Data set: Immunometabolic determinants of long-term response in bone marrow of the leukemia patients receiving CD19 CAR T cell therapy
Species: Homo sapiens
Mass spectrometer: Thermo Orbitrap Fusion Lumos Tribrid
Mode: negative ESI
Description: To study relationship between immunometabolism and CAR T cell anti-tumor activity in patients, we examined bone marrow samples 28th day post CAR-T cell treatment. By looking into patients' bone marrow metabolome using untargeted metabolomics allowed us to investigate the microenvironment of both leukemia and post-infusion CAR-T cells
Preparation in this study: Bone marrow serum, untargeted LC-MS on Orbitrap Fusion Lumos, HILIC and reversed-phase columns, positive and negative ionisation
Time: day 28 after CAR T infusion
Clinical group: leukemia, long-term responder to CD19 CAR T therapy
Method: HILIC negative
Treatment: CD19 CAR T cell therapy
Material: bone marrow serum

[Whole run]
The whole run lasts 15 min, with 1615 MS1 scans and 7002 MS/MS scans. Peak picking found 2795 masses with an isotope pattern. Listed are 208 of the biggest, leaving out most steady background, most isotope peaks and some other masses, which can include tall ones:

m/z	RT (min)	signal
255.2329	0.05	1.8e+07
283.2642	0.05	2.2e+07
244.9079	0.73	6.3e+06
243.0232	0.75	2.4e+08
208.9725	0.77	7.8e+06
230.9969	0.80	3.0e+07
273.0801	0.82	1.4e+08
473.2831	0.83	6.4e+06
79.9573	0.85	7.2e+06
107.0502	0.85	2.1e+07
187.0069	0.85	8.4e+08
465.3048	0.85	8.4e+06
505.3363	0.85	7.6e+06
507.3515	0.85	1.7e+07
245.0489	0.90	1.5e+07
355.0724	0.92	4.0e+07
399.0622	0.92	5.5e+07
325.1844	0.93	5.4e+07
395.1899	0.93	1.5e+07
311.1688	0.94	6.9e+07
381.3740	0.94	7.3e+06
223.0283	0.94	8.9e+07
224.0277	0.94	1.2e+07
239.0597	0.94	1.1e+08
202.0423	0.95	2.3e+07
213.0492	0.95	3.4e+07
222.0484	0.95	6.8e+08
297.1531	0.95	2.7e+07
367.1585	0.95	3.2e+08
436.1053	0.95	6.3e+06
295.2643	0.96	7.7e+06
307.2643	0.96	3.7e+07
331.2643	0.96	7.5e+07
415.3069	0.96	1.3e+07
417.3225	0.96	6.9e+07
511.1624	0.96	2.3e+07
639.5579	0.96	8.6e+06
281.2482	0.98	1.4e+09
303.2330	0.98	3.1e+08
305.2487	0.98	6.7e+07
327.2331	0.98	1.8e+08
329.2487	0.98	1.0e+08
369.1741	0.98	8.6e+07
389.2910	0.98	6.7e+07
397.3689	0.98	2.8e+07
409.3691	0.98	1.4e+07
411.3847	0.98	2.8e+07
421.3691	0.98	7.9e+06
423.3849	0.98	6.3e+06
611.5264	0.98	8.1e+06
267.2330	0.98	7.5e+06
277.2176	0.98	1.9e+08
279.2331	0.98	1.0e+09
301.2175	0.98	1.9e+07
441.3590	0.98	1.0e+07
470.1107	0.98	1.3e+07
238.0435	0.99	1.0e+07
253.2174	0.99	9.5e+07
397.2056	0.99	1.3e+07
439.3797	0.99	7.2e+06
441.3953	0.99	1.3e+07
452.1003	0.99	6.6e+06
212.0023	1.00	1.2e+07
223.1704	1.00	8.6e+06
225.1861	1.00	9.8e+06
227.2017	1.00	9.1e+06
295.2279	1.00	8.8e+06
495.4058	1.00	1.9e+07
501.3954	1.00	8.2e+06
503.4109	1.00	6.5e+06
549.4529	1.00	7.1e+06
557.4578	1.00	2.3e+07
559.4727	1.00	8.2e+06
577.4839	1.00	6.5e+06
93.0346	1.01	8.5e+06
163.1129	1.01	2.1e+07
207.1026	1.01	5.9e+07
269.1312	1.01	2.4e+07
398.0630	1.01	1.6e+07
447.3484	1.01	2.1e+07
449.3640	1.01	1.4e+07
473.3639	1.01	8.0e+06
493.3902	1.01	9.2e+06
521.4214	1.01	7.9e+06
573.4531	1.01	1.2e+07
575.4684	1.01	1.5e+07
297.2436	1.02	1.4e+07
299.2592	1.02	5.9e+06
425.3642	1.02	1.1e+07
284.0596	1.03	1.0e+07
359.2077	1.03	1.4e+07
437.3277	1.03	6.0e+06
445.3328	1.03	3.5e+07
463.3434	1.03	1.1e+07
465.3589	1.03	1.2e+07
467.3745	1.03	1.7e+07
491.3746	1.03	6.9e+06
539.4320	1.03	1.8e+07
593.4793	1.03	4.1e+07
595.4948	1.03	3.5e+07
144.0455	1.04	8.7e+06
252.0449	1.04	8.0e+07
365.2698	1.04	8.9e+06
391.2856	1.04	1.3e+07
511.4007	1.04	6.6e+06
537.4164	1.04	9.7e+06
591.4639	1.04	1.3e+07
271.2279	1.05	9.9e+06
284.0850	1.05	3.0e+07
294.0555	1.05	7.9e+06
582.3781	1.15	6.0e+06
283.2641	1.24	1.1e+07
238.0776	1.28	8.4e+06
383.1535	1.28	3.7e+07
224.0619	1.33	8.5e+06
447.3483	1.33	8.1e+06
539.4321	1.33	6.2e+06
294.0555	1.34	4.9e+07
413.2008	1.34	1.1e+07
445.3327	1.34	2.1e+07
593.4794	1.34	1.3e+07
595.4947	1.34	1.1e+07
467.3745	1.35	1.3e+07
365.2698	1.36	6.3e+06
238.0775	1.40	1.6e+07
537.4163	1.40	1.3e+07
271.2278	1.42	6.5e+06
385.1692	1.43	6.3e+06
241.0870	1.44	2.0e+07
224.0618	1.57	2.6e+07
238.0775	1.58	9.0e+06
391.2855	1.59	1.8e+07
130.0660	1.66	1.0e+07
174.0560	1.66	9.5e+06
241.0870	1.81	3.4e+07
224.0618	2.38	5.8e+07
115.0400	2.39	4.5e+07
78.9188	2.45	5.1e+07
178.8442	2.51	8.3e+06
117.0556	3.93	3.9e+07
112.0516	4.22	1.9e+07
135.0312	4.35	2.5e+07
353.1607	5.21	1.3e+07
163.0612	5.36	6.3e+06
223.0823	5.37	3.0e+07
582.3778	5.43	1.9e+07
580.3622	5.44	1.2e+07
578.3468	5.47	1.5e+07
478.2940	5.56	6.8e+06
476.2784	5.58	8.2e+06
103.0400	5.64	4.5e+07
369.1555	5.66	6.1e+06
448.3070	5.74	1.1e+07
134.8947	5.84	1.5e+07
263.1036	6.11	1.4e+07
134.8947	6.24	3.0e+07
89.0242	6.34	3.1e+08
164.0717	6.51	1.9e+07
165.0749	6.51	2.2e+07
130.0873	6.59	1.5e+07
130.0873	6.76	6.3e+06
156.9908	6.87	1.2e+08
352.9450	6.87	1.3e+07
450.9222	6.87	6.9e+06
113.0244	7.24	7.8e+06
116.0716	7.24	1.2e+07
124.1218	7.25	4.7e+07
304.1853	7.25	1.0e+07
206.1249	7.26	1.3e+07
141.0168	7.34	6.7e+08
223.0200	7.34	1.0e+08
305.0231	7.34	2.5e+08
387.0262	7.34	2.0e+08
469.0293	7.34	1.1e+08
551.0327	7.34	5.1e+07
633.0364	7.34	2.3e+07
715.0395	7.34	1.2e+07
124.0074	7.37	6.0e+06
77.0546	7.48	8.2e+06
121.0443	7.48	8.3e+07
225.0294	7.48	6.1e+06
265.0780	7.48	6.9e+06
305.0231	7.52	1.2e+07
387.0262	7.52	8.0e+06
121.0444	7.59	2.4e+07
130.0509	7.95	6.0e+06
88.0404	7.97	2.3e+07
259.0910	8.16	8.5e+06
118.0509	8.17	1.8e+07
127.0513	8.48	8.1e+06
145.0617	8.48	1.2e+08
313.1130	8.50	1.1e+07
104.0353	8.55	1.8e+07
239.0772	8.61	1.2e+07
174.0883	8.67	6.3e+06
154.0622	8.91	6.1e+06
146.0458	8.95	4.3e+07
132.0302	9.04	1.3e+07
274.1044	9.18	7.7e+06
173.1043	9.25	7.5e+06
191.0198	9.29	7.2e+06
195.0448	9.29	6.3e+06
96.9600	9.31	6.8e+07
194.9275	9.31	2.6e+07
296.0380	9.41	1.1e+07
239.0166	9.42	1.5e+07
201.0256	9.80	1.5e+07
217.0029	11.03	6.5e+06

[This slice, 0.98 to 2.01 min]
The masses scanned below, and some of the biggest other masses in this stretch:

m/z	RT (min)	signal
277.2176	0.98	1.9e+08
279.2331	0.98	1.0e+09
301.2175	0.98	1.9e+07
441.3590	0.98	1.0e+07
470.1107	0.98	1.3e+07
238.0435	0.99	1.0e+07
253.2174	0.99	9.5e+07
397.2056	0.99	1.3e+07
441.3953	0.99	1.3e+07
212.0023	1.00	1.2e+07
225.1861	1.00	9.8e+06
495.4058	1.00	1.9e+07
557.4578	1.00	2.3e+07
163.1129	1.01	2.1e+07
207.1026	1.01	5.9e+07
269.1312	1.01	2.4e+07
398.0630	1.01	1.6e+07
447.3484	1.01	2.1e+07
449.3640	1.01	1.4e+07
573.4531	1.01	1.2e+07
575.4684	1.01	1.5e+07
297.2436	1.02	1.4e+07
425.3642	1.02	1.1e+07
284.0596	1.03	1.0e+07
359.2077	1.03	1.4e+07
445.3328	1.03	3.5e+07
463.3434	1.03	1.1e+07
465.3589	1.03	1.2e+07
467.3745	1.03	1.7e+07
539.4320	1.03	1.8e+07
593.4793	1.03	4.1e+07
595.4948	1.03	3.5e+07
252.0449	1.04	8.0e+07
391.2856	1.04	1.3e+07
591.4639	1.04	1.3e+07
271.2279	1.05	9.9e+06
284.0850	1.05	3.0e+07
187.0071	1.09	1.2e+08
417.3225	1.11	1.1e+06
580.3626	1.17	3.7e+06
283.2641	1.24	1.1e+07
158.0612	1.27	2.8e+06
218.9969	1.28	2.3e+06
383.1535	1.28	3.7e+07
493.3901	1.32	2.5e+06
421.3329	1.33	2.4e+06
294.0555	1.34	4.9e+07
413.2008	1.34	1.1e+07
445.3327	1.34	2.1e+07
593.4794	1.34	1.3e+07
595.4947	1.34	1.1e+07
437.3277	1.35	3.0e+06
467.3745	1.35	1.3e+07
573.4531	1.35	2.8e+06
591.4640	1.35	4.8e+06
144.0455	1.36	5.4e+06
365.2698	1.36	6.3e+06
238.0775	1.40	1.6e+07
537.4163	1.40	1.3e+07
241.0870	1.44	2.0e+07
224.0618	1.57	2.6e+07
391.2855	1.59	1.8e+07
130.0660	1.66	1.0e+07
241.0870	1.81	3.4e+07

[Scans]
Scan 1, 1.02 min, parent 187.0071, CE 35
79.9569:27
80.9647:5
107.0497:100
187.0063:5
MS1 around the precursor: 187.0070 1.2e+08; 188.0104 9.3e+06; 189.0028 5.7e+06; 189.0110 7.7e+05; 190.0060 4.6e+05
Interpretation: Ion C7H7O4S-, likely [M-H]- of C7H8O4S; structure open.
Ranked candidates for C7H8O4S [M-H]-:
p-Cresol sulfate, Cc1ccc(OS(=O)(=O)O)cc1: 47%
o-cresol sulfate, Cc1ccccc1OS(=O)(=O)O: 5%
not listed: 48%
Fragment ions:
m/z 80.9647 HO3S-
m/z 107.0497 C7H7O-
m/z 187.0063 C7H7O4S- precursor

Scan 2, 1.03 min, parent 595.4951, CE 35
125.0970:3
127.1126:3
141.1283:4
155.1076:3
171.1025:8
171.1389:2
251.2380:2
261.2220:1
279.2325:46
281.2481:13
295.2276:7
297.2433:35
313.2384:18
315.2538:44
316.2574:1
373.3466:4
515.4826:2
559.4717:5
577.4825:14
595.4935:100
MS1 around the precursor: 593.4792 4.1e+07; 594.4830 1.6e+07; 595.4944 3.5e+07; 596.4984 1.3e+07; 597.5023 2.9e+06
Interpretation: Ion formula C36H67O6-; adduct and structure open.

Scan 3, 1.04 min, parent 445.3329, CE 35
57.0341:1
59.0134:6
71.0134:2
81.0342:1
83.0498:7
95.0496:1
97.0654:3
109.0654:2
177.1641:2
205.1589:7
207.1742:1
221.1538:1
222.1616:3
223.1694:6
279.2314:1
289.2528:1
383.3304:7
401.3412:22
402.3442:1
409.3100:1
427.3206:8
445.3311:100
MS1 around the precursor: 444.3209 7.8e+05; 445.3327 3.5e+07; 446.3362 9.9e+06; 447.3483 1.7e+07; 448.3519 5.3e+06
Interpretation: Ion C28H45O4-, likely [M-H]- of C28H46O4; structure open.
Fragment ions:
m/z 57.0341 C3H5O-
m/z 59.0134 C2H3O2-
m/z 71.0134 C3H3O2-
m/z 81.0342 C5H5O-
m/z 83.0498 C5H7O-
m/z 95.0496 C6H7O-
m/z 97.0654 C6H9O-
m/z 109.0654 C7H9O-
m/z 177.1641 C13H21-
m/z 205.1589 C14H21O-
m/z 207.1742 C14H23O-
m/z 221.1538 C14H21O2-
m/z 222.1616 C14H22O2-•
m/z 223.1694 C14H23O2-
m/z 279.2314 C18H31O2-
m/z 289.2528 C20H33O-
m/z 383.3304 C27H43O-
m/z 401.3412 C27H45O2-
m/z 409.3100 C28H41O2-
m/z 427.3206 C28H43O3-
m/z 445.3311 C28H45O4- precursor

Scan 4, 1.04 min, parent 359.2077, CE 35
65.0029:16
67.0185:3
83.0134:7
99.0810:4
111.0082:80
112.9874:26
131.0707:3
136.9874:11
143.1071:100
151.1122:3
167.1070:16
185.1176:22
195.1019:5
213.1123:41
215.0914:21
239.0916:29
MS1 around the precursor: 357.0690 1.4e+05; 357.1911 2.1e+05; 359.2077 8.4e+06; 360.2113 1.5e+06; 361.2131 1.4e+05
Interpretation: Ion C18H31O7-, likely [M-H]- of C18H32O7; structure open.
Ranked candidates for C18H32O7 [M-H]-:
CCCCCCOC(=O)CC(O)(CC(=O)OCCCCCC)C(=O)O: 57%
5-hexoxy-3-hexoxycarbonyl-3-hydroxy-5-oxopentanoic acid, CCCCCCOC(=O)CC(O)(CC(=O)O)C(=O)OCCCCCC: 6%
not listed: 37%
Fragment ions:
m/z 65.0029 C4HO-
m/z 83.0134 C4H3O2-
m/z 99.0810 C6H11O-
m/z 111.0082 C5H3O3-
m/z 112.9874 C4HO4-
m/z 143.1071 C8H15O2-
m/z 167.1070 C10H15O2-
m/z 185.1176 C10H17O3-
m/z 195.1019 C11H15O3-
m/z 213.1123 C11H17O4-
m/z 215.0914 C10H15O5-

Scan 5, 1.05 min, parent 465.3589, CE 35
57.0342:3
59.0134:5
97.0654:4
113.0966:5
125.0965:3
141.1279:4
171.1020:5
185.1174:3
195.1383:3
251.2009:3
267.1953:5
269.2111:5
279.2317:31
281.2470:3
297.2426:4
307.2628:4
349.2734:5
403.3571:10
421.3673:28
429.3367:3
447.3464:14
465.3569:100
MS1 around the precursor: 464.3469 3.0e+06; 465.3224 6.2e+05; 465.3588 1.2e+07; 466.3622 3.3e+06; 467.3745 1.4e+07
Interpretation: Ion C28H49O5-, likely [M-H]- of C28H50O5; structure open.
Fragment ions:
m/z 57.0342 C3H5O-
m/z 59.0134 C2H3O2-
m/z 97.0654 C6H9O-
m/z 113.0966 C7H13O-
m/z 125.0965 C8H13O-
m/z 141.1279 C9H17O-
m/z 171.1020 C9H15O3-
m/z 185.1174 C10H17O3-
m/z 195.1383 C12H19O2-
m/z 251.2009 C16H27O2-
m/z 267.1953 C16H27O3-
m/z 269.2111 C16H29O3-
m/z 279.2317 C18H31O2-
m/z 281.2470 C18H33O2-
m/z 297.2426 C18H33O3-
m/z 307.2628 C20H35O2-
m/z 349.2734 C22H37O3-
m/z 403.3571 C27H47O2-
m/z 421.3673 C27H49O3-
m/z 447.3464 C28H47O4-
m/z 465.3569 C28H49O5- precursor

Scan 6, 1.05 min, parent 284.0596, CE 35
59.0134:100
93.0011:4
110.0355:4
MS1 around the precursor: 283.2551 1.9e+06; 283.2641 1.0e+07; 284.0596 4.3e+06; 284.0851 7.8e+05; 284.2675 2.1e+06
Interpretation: Ion formula probably C12H14NO5S-.
Fragment ions:
m/z 59.0134 C2H3O2-

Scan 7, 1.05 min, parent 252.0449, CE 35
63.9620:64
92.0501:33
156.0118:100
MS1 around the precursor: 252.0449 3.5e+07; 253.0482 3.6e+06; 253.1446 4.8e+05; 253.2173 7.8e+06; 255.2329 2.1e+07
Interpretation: Ion C10H10N3O3S-, likely [M-H]- of C10H11N3O3S; structure open.
Fragment ions:
m/z 92.0501 C6H6N-
m/z 156.0118 C6H6NO2S-

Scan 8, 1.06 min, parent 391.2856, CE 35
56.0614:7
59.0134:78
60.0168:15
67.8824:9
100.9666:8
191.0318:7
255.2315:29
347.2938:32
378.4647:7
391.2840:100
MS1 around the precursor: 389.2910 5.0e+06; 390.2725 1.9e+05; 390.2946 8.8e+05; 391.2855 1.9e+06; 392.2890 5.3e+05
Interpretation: Ion formula C24H39O4-; adduct and structure open.
Fragment ions:
m/z 59.0134 C2H3O2-
m/z 255.2315 C16H31O2-
m/z 347.2938 C23H39O2-
m/z 391.2840 C24H39O4- precursor

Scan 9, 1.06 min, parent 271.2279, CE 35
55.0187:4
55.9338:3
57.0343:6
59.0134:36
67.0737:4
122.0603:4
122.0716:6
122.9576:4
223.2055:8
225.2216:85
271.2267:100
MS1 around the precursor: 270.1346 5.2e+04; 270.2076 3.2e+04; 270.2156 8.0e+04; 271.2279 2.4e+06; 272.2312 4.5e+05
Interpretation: Ion formula C16H31O3-; adduct and structure open. Class: Fatty Acyls.
Fragment ions:
m/z 55.0187 C3H3O-
m/z 57.0343 C3H5O-
m/z 59.0134 C2H3O2-
m/z 223.2055 C15H27O-
m/z 225.2216 C15H29O-
m/z 271.2267 C16H31O3- precursor

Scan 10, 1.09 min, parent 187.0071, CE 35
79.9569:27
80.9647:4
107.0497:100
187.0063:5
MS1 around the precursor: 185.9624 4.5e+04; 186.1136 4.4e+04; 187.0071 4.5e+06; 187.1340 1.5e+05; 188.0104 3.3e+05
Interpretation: Ion C7H7O4S-, likely [M-H]- of C7H8O4S; structure open. Class: Organic sulfuric acids and derivatives.
Ranked candidates for C7H8O4S [M-H]-:
p-Cresol sulfate, Cc1ccc(OS(=O)(=O)O)cc1: 47%
o-cresol sulfate, Cc1ccccc1OS(=O)(=O)O: 5%
not listed: 48%
Fragment ions:
m/z 80.9647 HO3S-
m/z 107.0497 C7H7O-
m/z 187.0063 C7H7O4S- precursor

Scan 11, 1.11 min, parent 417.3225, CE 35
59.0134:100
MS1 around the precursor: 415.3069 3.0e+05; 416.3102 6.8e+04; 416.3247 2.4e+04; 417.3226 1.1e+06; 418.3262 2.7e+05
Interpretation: Ion formula C23H45O6-; adduct and structure open.
Fragment ions:
m/z 59.0134 C2H3O2-

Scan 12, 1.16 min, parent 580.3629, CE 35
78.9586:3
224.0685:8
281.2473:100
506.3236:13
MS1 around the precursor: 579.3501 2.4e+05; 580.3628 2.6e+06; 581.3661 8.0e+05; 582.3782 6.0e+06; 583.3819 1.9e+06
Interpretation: Ion C28H55NO9P-, likely [M+CH3COO]- of C26H52NO7P; structure open. Class: Glycerophospholipids.
Fragment ions:
m/z 224.0685 C7H15NO5P-
m/z 281.2473 C18H33O2-
m/z 506.3236 C25H49NO7P-

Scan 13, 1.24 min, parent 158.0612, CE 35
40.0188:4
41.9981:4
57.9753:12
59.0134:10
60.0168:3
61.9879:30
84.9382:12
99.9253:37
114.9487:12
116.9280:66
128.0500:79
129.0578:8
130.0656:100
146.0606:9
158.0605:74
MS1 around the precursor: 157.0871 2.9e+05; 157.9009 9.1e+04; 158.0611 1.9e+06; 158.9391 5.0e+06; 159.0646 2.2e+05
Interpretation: Ion formula C10H8NO-; adduct and structure open. Class: Indoles and derivatives.
Fragment ions:
m/z 40.0188 C2H2N-
m/z 41.9981 CNO-
m/z 128.0500 C9H6N-
m/z 130.0656 C9H8N-
m/z 158.0605 C10H8NO- precursor

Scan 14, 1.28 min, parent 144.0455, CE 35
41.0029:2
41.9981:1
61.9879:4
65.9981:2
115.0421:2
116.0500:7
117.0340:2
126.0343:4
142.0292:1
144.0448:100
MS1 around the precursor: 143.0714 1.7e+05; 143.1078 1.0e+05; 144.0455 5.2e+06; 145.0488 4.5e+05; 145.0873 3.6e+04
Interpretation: Ion formula C9H6NO-; adduct and structure open.
Fragment ions:
m/z 41.0029 C2HO-
m/z 41.9981 CNO-
m/z 65.9981 C3NO-
m/z 115.0421 C8H5N-•
m/z 116.0500 C8H6N-
m/z 117.0340 C8H5O-
m/z 144.0448 C9H6NO- precursor

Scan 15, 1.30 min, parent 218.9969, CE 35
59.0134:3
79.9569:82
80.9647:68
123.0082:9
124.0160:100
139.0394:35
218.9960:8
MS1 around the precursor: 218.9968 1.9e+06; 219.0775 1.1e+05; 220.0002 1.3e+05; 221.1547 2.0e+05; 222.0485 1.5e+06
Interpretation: Ion C7H7O6S-, likely [M-H]- of C7H8O6S; structure open. Class: Organic sulfuric acids and derivatives.
Ranked candidates for C7H8O6S [M-H]-:
(4-hydroxy-2-methoxyphenyl) hydrogen sulfate, COc1cc(O)ccc1OS(=O)(=O)O: 14%
COc1cc(OS(=O)(=O)O)ccc1O (in silico): 9%
not listed: 77%
Fragment ions:
m/z 80.9647 HO3S-
m/z 124.0160 C6H4O3-•
m/z 139.0394 C7H7O3-
m/z 218.9960 C7H7O6S- precursor

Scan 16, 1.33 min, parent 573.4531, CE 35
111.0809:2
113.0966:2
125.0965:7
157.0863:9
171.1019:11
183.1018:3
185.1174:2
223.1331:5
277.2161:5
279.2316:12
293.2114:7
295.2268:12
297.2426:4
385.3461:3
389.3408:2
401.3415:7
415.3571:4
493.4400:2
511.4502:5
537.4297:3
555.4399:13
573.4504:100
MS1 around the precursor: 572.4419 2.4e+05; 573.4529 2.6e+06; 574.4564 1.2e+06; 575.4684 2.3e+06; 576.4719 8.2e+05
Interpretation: Ion formula C36H61O5-; adduct and structure open.
Fragment ions:
m/z 111.0809 C7H11O-
m/z 113.0966 C7H13O-
m/z 125.0965 C8H13O-
m/z 157.0863 C8H13O3-
m/z 171.1019 C9H15O3-
m/z 183.1018 C10H15O3-
m/z 185.1174 C10H17O3-
m/z 223.1331 C13H19O3-
m/z 277.2161 C18H29O2-
m/z 279.2316 C18H31O2-
m/z 293.2114 C18H29O3-
m/z 295.2268 C18H31O3-
m/z 297.2426 C18H33O3-
m/z 385.3461 C27H45O-
m/z 389.3408 C26H45O2-
m/z 401.3415 C27H45O2-
m/z 415.3571 C28H47O2-
m/z 493.4400 C35H57O-
m/z 511.4502 C35H59O2-
m/z 537.4297 C36H57O3-
m/z 555.4399 C36H59O4-
m/z 573.4504 C36H61O5- precursor

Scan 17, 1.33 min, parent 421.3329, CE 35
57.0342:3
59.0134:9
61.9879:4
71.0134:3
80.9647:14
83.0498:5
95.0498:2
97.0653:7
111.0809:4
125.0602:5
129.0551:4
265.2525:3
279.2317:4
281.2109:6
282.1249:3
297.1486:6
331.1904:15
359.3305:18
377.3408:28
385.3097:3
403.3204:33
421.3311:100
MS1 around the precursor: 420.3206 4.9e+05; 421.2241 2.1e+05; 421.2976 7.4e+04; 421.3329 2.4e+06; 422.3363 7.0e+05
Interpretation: Ion formula C26H45O4-; adduct and structure open.
Fragment ions:
m/z 57.0342 C3H5O-
m/z 59.0134 C2H3O2-
m/z 71.0134 C3H3O2-
m/z 83.0498 C5H7O-
m/z 95.0498 C6H7O-
m/z 97.0653 C6H9O-
m/z 111.0809 C7H11O-
m/z 125.0602 C7H9O2-
m/z 129.0551 C6H9O3-
m/z 265.2525 C18H33O-
m/z 279.2317 C18H31O2-
m/z 281.2109 C17H29O3-
m/z 359.3305 C25H43O-
m/z 377.3408 C25H45O2-
m/z 385.3097 C26H41O2-
m/z 403.3204 C26H43O3-
m/z 421.3311 C26H45O4- precursor

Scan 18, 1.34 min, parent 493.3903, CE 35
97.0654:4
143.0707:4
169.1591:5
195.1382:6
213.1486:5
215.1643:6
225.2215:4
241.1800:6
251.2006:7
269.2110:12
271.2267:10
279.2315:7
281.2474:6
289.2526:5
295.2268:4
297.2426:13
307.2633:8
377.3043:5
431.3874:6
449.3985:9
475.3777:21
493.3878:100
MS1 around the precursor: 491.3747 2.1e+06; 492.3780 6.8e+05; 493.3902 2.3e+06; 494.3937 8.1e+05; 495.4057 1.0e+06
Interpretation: Ion formula C30H53O5-; adduct and structure open.
Fragment ions:
m/z 97.0654 C6H9O-
m/z 143.0707 C7H11O3-
m/z 169.1591 C11H21O-
m/z 195.1382 C12H19O2-
m/z 213.1486 C12H21O3-
m/z 215.1643 C12H23O3-
m/z 225.2215 C15H29O-
m/z 241.1800 C14H25O3-
m/z 251.2006 C16H27O2-
m/z 269.2110 C16H29O3-
m/z 271.2267 C16H31O3-
m/z 279.2315 C18H31O2-
m/z 281.2474 C18H33O2-
m/z 289.2526 C20H33O-
m/z 295.2268 C18H31O3-
m/z 297.2426 C18H33O3-
m/z 307.2633 C20H35O2-
m/z 377.3043 C24H41O3-
m/z 431.3874 C29H51O2-
m/z 449.3985 C29H53O3-
m/z 475.3777 C30H51O4-
m/z 493.3878 C30H53O5- precursor

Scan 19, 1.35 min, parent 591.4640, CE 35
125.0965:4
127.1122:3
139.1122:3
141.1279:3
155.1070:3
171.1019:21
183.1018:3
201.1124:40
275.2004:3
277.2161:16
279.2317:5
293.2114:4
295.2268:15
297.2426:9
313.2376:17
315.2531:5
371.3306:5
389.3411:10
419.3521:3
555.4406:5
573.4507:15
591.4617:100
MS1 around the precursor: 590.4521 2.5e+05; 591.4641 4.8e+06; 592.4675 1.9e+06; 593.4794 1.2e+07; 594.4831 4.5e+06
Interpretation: Ion C36H63O6-, likely [M-H]- of C36H64O6; structure open. Class: Fatty Acyls.
Fragment ions:
m/z 125.0965 C8H13O-
m/z 127.1122 C8H15O-
m/z 139.1122 C9H15O-
m/z 141.1279 C9H17O-
m/z 155.1070 C9H15O2-
m/z 171.1019 C9H15O3-
m/z 183.1018 C10H15O3-
m/z 201.1124 C10H17O4-
m/z 275.2004 C18H27O2-
m/z 277.2161 C18H29O2-
m/z 279.2317 C18H31O2-
m/z 293.2114 C18H29O3-
m/z 295.2268 C18H31O3-
m/z 297.2426 C18H33O3-
m/z 313.2376 C18H33O4-
m/z 315.2531 C18H35O4-
m/z 371.3306 C26H43O-
m/z 389.3411 C26H45O2-
m/z 419.3521 C27H47O3-
m/z 555.4406 C36H59O4-
m/z 573.4507 C36H61O5-
m/z 591.4617 C36H63O6- precursor

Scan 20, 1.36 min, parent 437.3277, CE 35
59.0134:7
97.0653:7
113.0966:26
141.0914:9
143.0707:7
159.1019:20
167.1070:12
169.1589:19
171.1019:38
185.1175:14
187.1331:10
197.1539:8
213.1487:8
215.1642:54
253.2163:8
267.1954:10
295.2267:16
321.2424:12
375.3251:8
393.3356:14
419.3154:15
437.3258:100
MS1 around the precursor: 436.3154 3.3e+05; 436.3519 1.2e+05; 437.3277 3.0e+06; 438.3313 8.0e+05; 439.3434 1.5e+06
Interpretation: Ion C26H45O5-, likely [M-H]- of C26H46O5; structure open.
Fragment ions:
m/z 59.0134 C2H3O2-
m/z 97.0653 C6H9O-
m/z 113.0966 C7H13O-
m/z 141.0914 C8H13O2-
m/z 143.0707 C7H11O3-
m/z 159.1019 C8H15O3-
m/z 167.1070 C10H15O2-
m/z 169.1589 C11H21O-
m/z 171.1019 C9H15O3-
m/z 185.1175 C10H17O3-
m/z 187.1331 C10H19O3-
m/z 197.1539 C12H21O2-
m/z 213.1487 C12H21O3-
m/z 215.1642 C12H23O3-
m/z 253.2163 C16H29O2-
m/z 267.1954 C16H27O3-
m/z 295.2267 C18H31O3-
m/z 321.2424 C20H33O3-
m/z 375.3251 C25H43O2-
m/z 393.3356 C25H45O3-
m/z 419.3154 C26H43O4-
m/z 437.3258 C26H45O5- precursor

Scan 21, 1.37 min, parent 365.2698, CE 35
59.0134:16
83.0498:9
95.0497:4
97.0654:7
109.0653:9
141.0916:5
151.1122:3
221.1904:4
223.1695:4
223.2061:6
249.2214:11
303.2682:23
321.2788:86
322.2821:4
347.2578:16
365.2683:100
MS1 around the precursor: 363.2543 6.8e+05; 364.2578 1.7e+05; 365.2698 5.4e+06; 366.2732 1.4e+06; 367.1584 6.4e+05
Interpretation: Ion C22H37O4-, likely [M-H]- of C22H38O4; structure open. Class: Fatty Acyls.
Fragment ions:
m/z 59.0134 C2H3O2-
m/z 83.0498 C5H7O-
m/z 95.0497 C6H7O-
m/z 97.0654 C6H9O-
m/z 109.0653 C7H9O-
m/z 141.0916 C8H13O2-
m/z 221.1904 C15H25O-
m/z 223.1695 C14H23O2-
m/z 223.2061 C15H27O-
m/z 249.2214 C17H29O-
m/z 303.2682 C21H35O-
m/z 321.2788 C21H37O2-
m/z 347.2578 C22H35O3-
m/z 365.2683 C22H37O4- precursor

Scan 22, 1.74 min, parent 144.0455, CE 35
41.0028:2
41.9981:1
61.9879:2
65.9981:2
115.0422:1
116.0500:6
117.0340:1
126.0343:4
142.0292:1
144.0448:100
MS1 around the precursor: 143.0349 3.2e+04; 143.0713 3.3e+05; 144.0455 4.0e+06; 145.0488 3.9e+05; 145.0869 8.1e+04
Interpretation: Indole-3-carboxaldehyde, C9H7NO, [M-H]-, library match (level 2). SMILES O=Cc1c[nH]c2ccccc12 No standard was run, so an isomer is possible. Class: Indoles and derivatives.
Fragment ions:
m/z 41.0028 C2HO-
m/z 65.9981 C3NO-
m/z 115.0422 C8H5N-•
m/z 116.0500 C8H6N-
m/z 117.0340 C8H5O-
m/z 144.0448 C9H6NO- precursor

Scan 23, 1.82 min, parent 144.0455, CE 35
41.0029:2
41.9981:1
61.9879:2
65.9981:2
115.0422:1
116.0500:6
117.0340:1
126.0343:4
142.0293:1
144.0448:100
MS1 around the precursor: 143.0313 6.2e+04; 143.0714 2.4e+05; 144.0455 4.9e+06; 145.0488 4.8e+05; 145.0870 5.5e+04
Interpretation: Indole-3-carboxaldehyde, C9H7NO, [M-H]-, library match (level 2). SMILES [nH]1cc(C=O)c2ccccc12.
Fragment ions:
m/z 41.0029 C2HO-
m/z 65.9981 C3NO-
m/z 115.0422 C8H5N-•
m/z 116.0500 C8H6N-
m/z 117.0340 C8H5O-
m/z 144.0448 C9H6NO- precursor

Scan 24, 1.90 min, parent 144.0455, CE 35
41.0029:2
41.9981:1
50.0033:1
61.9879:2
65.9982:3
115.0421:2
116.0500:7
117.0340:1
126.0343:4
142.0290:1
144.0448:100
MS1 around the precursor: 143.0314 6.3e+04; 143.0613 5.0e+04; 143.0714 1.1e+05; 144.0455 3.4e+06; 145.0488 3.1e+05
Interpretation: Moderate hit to Indole-3-carboxaldehyde, O=Cc1c[nH]c2ccccc12; C9H7NO as [M-H]-. The formula is firmer than the structure.
Fragment ions:
m/z 41.0029 C2HO-
m/z 41.9981 CNO-
m/z 50.0033 C3N-
m/z 65.9982 C3NO-
m/z 115.0421 C8H5N-•
m/z 116.0500 C8H6N-
m/z 117.0340 C8H5O-
m/z 144.0448 C9H6NO- precursor

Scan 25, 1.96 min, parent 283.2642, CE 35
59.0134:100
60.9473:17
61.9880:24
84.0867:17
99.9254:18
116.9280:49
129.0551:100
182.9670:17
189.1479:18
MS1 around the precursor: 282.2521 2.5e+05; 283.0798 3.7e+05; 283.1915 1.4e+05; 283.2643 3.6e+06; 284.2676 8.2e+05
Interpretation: Ion formula probably C18H35O2-. Some main peaks are unassigned, so the spectrum may be mixed.

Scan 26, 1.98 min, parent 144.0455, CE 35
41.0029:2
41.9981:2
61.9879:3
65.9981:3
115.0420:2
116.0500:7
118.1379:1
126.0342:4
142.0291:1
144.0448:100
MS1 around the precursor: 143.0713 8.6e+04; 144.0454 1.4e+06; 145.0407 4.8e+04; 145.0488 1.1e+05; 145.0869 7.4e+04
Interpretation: Ion formula C9H6NO-; adduct and structure open.
Fragment ions:
m/z 41.0029 C2HO-
m/z 41.9981 CNO-
m/z 65.9981 C3NO-
m/z 115.0420 C8H5N-•
m/z 116.0500 C8H6N-
m/z 144.0448 C9H6NO- precursor

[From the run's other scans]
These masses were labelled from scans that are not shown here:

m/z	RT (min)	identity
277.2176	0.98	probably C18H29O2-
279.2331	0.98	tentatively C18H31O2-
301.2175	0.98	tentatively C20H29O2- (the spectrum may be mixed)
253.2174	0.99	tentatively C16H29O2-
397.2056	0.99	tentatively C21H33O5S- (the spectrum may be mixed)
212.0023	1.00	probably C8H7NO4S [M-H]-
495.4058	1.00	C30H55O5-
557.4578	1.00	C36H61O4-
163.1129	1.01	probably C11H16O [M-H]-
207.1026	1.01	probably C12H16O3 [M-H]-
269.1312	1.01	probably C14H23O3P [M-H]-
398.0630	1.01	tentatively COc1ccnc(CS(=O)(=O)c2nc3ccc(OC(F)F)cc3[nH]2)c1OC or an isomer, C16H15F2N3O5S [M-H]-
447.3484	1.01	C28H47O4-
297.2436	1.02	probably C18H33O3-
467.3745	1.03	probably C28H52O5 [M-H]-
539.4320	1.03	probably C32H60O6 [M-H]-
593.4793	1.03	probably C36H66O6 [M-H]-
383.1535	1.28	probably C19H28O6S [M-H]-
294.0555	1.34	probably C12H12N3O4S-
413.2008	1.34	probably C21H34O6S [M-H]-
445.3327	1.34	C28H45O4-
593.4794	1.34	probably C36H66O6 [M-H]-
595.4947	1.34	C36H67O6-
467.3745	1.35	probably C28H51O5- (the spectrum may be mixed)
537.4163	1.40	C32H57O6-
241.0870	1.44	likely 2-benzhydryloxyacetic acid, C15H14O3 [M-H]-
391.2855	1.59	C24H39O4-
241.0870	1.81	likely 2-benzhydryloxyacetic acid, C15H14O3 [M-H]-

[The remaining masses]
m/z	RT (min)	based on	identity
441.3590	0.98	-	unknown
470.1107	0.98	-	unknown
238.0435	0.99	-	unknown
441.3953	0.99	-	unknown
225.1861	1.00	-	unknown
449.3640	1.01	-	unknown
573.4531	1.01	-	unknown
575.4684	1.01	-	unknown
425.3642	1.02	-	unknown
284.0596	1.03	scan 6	tentatively C12H14NO5S-
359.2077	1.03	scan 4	probably C18H32O7 [M-H]-
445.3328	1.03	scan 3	probably C28H46O4 [M-H]-
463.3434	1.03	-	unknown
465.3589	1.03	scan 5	probably C28H50O5 [M-H]-
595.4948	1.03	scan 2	probably C36H67O6-
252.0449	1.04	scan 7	probably C10H11N3O3S [M-H]-
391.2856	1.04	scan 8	C24H39O4-
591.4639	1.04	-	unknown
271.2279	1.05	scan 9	C16H31O3-
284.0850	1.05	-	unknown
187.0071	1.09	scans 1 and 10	probably C7H8O4S [M-H]-
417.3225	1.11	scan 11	C23H45O6-
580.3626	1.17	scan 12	probably C26H52NO7P [M+CH3COO]-
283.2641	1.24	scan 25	tentatively C18H35O2- (the spectrum may be mixed)
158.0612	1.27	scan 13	C10H8NO-
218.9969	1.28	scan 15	probably C7H8O6S [M-H]-
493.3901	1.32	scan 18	C30H53O5-
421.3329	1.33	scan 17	C26H45O4-
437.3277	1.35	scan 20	probably C26H46O5 [M-H]-
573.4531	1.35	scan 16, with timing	probably [M-H-H2O]- of the molecule that gives 591.4640 (C36H64O6)
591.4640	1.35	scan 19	probably C36H64O6 [M-H]-
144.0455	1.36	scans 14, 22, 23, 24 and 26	putatively Indole-3-carboxaldehyde, C9H7NO [M-H]-
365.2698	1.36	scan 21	probably C22H38O4 [M-H]-
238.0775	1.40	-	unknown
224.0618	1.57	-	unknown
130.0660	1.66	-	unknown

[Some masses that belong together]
- At 1.35 min, 2 masses probably come from one molecule, C36H64O6: 591.4640 [M-H]- and 573.4531 [M-H-H2O]-.